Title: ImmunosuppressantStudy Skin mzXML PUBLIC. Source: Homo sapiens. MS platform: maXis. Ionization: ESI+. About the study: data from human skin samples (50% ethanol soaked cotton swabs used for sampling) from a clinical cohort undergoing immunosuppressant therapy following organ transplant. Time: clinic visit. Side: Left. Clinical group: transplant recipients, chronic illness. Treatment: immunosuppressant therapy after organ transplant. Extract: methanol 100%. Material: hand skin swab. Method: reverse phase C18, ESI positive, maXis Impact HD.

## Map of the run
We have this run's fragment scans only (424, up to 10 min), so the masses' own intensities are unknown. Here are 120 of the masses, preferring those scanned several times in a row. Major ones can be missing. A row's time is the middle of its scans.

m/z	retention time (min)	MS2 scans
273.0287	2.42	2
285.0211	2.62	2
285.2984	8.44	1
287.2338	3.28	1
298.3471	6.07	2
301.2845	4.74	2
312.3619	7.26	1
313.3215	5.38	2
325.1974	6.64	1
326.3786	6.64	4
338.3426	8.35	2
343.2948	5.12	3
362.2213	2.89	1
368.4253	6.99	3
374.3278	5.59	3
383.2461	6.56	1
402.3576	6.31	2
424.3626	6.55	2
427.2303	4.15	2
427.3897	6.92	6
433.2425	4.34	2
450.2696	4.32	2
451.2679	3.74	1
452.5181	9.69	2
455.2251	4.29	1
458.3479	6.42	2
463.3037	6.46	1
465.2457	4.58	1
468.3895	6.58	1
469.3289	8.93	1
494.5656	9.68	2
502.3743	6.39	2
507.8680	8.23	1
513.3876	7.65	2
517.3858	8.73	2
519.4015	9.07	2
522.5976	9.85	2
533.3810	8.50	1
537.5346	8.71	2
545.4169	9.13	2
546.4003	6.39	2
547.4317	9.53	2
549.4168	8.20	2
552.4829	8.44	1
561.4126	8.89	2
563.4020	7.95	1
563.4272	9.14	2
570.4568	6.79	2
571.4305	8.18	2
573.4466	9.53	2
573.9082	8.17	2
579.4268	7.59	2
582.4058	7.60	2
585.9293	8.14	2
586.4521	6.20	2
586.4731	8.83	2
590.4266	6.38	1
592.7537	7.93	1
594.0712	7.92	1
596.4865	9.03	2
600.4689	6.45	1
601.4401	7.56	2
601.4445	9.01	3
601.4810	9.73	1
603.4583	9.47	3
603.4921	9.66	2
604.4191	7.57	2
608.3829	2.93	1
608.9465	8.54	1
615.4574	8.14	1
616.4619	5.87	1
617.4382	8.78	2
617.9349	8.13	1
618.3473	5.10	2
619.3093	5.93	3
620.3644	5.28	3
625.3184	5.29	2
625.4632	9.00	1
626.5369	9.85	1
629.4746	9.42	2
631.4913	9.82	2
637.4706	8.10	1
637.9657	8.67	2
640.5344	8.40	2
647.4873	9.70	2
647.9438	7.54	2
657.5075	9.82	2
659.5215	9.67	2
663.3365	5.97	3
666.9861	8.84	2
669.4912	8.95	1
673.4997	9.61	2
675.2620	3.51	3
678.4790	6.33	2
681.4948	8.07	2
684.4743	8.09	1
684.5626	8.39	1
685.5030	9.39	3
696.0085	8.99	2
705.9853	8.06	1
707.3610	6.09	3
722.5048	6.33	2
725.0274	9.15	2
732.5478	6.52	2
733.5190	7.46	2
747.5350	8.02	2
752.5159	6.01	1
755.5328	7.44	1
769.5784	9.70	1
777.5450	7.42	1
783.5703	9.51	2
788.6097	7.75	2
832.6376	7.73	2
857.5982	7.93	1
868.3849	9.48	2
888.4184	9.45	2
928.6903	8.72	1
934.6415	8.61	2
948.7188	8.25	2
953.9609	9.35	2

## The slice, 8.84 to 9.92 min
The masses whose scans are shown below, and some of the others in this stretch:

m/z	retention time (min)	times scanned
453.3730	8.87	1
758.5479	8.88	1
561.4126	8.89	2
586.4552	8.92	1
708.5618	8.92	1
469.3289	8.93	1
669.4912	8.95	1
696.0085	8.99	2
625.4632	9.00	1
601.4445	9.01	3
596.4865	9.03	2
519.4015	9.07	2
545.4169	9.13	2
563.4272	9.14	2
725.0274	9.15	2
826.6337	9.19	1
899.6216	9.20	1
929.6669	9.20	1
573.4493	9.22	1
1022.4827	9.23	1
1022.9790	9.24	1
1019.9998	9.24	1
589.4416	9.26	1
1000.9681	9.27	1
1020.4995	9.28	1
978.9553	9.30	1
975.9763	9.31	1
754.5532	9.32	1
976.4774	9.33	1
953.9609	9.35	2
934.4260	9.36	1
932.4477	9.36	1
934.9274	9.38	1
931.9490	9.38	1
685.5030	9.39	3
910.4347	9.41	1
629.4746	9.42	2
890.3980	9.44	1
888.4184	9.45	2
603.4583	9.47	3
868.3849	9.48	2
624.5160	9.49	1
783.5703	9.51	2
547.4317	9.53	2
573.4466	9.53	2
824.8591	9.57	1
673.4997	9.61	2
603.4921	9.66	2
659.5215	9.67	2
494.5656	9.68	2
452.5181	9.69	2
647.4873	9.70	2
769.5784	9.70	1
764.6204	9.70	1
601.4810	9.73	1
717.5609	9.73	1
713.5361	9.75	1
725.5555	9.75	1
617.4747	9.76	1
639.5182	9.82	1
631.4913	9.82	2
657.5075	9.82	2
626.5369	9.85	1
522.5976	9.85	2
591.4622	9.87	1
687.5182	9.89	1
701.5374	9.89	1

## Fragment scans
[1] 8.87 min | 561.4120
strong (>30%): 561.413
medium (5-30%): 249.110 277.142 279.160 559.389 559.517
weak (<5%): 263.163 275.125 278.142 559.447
Tentative composition C32H58NaO6+. This ion alone may not settle the call.

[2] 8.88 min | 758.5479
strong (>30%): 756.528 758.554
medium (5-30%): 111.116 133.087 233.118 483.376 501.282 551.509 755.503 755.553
Small ions: 111.116 C8H15+.

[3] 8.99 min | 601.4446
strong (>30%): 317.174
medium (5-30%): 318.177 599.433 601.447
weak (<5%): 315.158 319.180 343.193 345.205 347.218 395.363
Tentative composition C37H61O6+. This scan alone may not settle the call.
Annotated peaks: 601.447 = C37H61O6+ (precursor) | 317.174 = C19H25O4+ | 315.158 = C19H23O4+

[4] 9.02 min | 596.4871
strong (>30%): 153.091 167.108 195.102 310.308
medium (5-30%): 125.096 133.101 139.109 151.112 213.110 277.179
Ion formula C35H66NO6+; adduct and structure open. This scan alone may not settle the call.

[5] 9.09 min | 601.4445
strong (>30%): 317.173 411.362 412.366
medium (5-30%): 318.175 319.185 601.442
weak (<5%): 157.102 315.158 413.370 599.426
Tentative composition C37H61O6+. This scan alone may not settle the call.

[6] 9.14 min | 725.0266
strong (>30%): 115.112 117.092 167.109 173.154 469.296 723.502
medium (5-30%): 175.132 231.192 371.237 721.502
Small ions: 173.154 C10H21O2+, 117.092 C6H13O2+.

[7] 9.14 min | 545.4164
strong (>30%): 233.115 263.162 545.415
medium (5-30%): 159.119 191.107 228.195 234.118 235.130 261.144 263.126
Tentative composition C34H57O5+. This scan alone may not settle the call. Much of the strong signal is not assigned to this ion.

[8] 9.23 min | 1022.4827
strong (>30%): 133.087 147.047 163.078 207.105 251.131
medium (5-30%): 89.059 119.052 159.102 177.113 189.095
Not annotated.

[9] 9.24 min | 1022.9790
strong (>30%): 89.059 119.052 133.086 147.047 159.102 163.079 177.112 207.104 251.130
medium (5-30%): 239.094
Small ions: 89.059 C4H9O2+.

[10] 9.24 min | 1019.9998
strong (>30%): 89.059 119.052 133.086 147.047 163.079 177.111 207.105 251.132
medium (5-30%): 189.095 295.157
Small ions: 89.059 C4H9O2+.

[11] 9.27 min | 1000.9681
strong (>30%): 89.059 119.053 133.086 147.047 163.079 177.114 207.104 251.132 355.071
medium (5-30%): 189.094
Small ions: 89.059 C4H9O2+.

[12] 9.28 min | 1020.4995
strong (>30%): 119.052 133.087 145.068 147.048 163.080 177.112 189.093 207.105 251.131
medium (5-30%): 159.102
Small ions: 159.102 C8H15O3+.

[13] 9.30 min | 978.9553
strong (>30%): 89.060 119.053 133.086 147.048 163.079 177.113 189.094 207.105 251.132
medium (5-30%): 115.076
Small ions: 115.076 C6H11O2+, 89.060 C4H9O2+.

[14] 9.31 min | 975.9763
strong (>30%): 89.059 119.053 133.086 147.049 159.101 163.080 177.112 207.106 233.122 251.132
Small ions: 89.059 C4H9O2+.

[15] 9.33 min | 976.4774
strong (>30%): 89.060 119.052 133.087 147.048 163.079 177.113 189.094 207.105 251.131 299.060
Small ions: 89.060 C4H9O2+.

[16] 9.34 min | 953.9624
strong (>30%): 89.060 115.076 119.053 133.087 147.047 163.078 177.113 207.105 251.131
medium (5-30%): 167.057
Small ions: 115.076 C6H11O2+, 89.060 C4H9O2+.

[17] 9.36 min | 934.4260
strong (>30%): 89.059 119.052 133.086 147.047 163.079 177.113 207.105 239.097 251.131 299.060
Small ions: 89.059 C4H9O2+.

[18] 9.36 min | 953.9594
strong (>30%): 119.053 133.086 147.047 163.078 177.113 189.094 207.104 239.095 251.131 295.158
Unassigned.

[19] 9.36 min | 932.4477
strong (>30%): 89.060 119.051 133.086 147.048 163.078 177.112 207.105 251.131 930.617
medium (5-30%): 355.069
Small ions: 89.060 C4H9O2+.

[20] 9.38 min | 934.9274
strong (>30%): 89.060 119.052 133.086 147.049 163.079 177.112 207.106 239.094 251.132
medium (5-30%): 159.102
Small ions: 159.102 C8H15O3+, 89.060 C4H9O2+.

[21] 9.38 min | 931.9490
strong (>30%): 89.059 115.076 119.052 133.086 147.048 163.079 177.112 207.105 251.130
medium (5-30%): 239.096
Small ions: 115.076 C6H11O2+, 89.059 C4H9O2+.

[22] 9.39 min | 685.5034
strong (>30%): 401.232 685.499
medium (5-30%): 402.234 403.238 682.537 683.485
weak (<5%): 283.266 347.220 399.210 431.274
Tentative composition C40H70NaO7+.
Annotated peaks: 685.499 = C40H70NaO7+ (precursor) | 401.232 = C22H34NaO5+

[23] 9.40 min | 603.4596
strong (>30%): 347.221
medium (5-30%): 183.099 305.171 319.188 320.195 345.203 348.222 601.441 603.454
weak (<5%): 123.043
Tentative composition C37H63O6+. This scan alone may not settle the call.
Annotated peaks: 347.221 = C21H31O4+

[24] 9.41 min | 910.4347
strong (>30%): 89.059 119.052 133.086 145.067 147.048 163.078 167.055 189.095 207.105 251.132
Small ions: 89.059 C4H9O2+.

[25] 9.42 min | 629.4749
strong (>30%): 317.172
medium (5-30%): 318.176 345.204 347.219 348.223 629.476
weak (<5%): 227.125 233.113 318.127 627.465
Tentative composition C37H66NaO6+. This ion alone may not settle the call.
Annotated peaks: 629.476 = C37H66NaO6+ (precursor) | 347.219 = C19H32NaO4+ | 317.172 = C17H26NaO4+

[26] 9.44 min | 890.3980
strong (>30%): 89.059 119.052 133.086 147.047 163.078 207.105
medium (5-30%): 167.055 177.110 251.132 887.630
Small ions: 89.059 C4H9O2+.

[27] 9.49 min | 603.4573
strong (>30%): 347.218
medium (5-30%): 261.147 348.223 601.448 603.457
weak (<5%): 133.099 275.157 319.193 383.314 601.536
Tentative composition C37H63O6+. This scan alone may not settle the call. Much of the strong signal is not assigned to this ion.

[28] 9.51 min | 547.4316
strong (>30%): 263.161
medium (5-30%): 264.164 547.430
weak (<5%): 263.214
Formula candidates: C29H59N2O7+ 0.20.

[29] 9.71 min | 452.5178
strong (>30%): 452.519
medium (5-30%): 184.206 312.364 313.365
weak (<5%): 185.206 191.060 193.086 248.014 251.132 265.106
[M]+ of C31H66N; a weak lead is tris-decyl(methyl)azanium, CCCCCCCCCC[N+](C)(CCCCCCCCCC)CCCCCCCCCC or something close to it.

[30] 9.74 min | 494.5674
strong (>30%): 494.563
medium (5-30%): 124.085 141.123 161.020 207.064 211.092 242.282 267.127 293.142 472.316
Tentative composition C34H72N+. This scan alone may not settle the call.

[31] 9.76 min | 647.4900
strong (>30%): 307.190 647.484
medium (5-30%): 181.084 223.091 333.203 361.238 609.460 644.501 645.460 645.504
No confident match or formula.

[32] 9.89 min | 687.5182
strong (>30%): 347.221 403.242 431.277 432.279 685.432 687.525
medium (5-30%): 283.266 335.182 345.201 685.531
Tentative composition C42H71O7+. This scan alone may not settle the call.

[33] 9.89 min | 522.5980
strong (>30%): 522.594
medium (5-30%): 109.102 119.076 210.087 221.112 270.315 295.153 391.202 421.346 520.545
Tentative composition C36H76N+.

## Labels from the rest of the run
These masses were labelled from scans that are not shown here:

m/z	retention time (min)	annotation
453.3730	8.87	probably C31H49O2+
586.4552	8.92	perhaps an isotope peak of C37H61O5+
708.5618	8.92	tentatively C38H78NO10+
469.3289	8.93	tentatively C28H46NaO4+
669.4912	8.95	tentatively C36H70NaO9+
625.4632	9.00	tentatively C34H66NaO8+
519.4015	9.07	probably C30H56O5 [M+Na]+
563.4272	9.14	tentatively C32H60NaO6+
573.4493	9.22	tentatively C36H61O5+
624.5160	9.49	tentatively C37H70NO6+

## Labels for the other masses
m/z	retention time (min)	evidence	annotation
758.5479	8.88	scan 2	unassigned
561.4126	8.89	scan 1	tentatively C32H58NaO6+
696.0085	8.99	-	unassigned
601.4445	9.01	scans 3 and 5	tentatively C37H61O6+
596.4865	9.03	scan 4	probably C35H66NO6+
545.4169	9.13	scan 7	tentatively C34H57O5+ (the spectrum may be mixed)
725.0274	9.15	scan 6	unassigned
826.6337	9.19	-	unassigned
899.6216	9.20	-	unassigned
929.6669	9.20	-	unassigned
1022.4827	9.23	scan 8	unassigned
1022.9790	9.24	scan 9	unassigned
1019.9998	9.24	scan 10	unassigned
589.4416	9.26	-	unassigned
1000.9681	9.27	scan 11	unassigned
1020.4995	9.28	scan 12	unassigned
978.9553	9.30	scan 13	unassigned
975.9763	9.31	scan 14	unassigned
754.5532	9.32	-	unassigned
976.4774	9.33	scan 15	unassigned
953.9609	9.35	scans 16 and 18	unassigned
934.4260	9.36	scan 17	unassigned
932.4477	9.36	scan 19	unassigned
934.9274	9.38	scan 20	unassigned
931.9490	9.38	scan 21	unassigned
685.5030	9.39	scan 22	tentatively C40H70NaO7+
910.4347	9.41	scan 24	unassigned
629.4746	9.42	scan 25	tentatively C37H66NaO6+
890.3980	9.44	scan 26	unassigned
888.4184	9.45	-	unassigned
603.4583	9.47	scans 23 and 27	tentatively C37H63O6+
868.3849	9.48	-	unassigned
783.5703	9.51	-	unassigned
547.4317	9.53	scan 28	unassigned
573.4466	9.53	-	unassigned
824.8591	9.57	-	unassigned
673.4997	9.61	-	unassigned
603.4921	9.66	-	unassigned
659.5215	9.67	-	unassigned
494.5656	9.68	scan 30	tentatively C34H72N+
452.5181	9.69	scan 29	tentatively tris-decyl(methyl)azanium or an isomer, C31H66N [M]+, usually a lab contaminant
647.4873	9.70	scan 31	unassigned
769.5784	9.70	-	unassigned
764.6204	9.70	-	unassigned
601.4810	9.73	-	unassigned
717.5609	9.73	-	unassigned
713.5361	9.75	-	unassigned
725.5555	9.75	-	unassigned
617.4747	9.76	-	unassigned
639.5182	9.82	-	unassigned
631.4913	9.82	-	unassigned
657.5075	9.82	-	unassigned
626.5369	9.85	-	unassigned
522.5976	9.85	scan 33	tentatively C36H76N+
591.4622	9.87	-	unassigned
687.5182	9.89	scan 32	tentatively C42H71O7+
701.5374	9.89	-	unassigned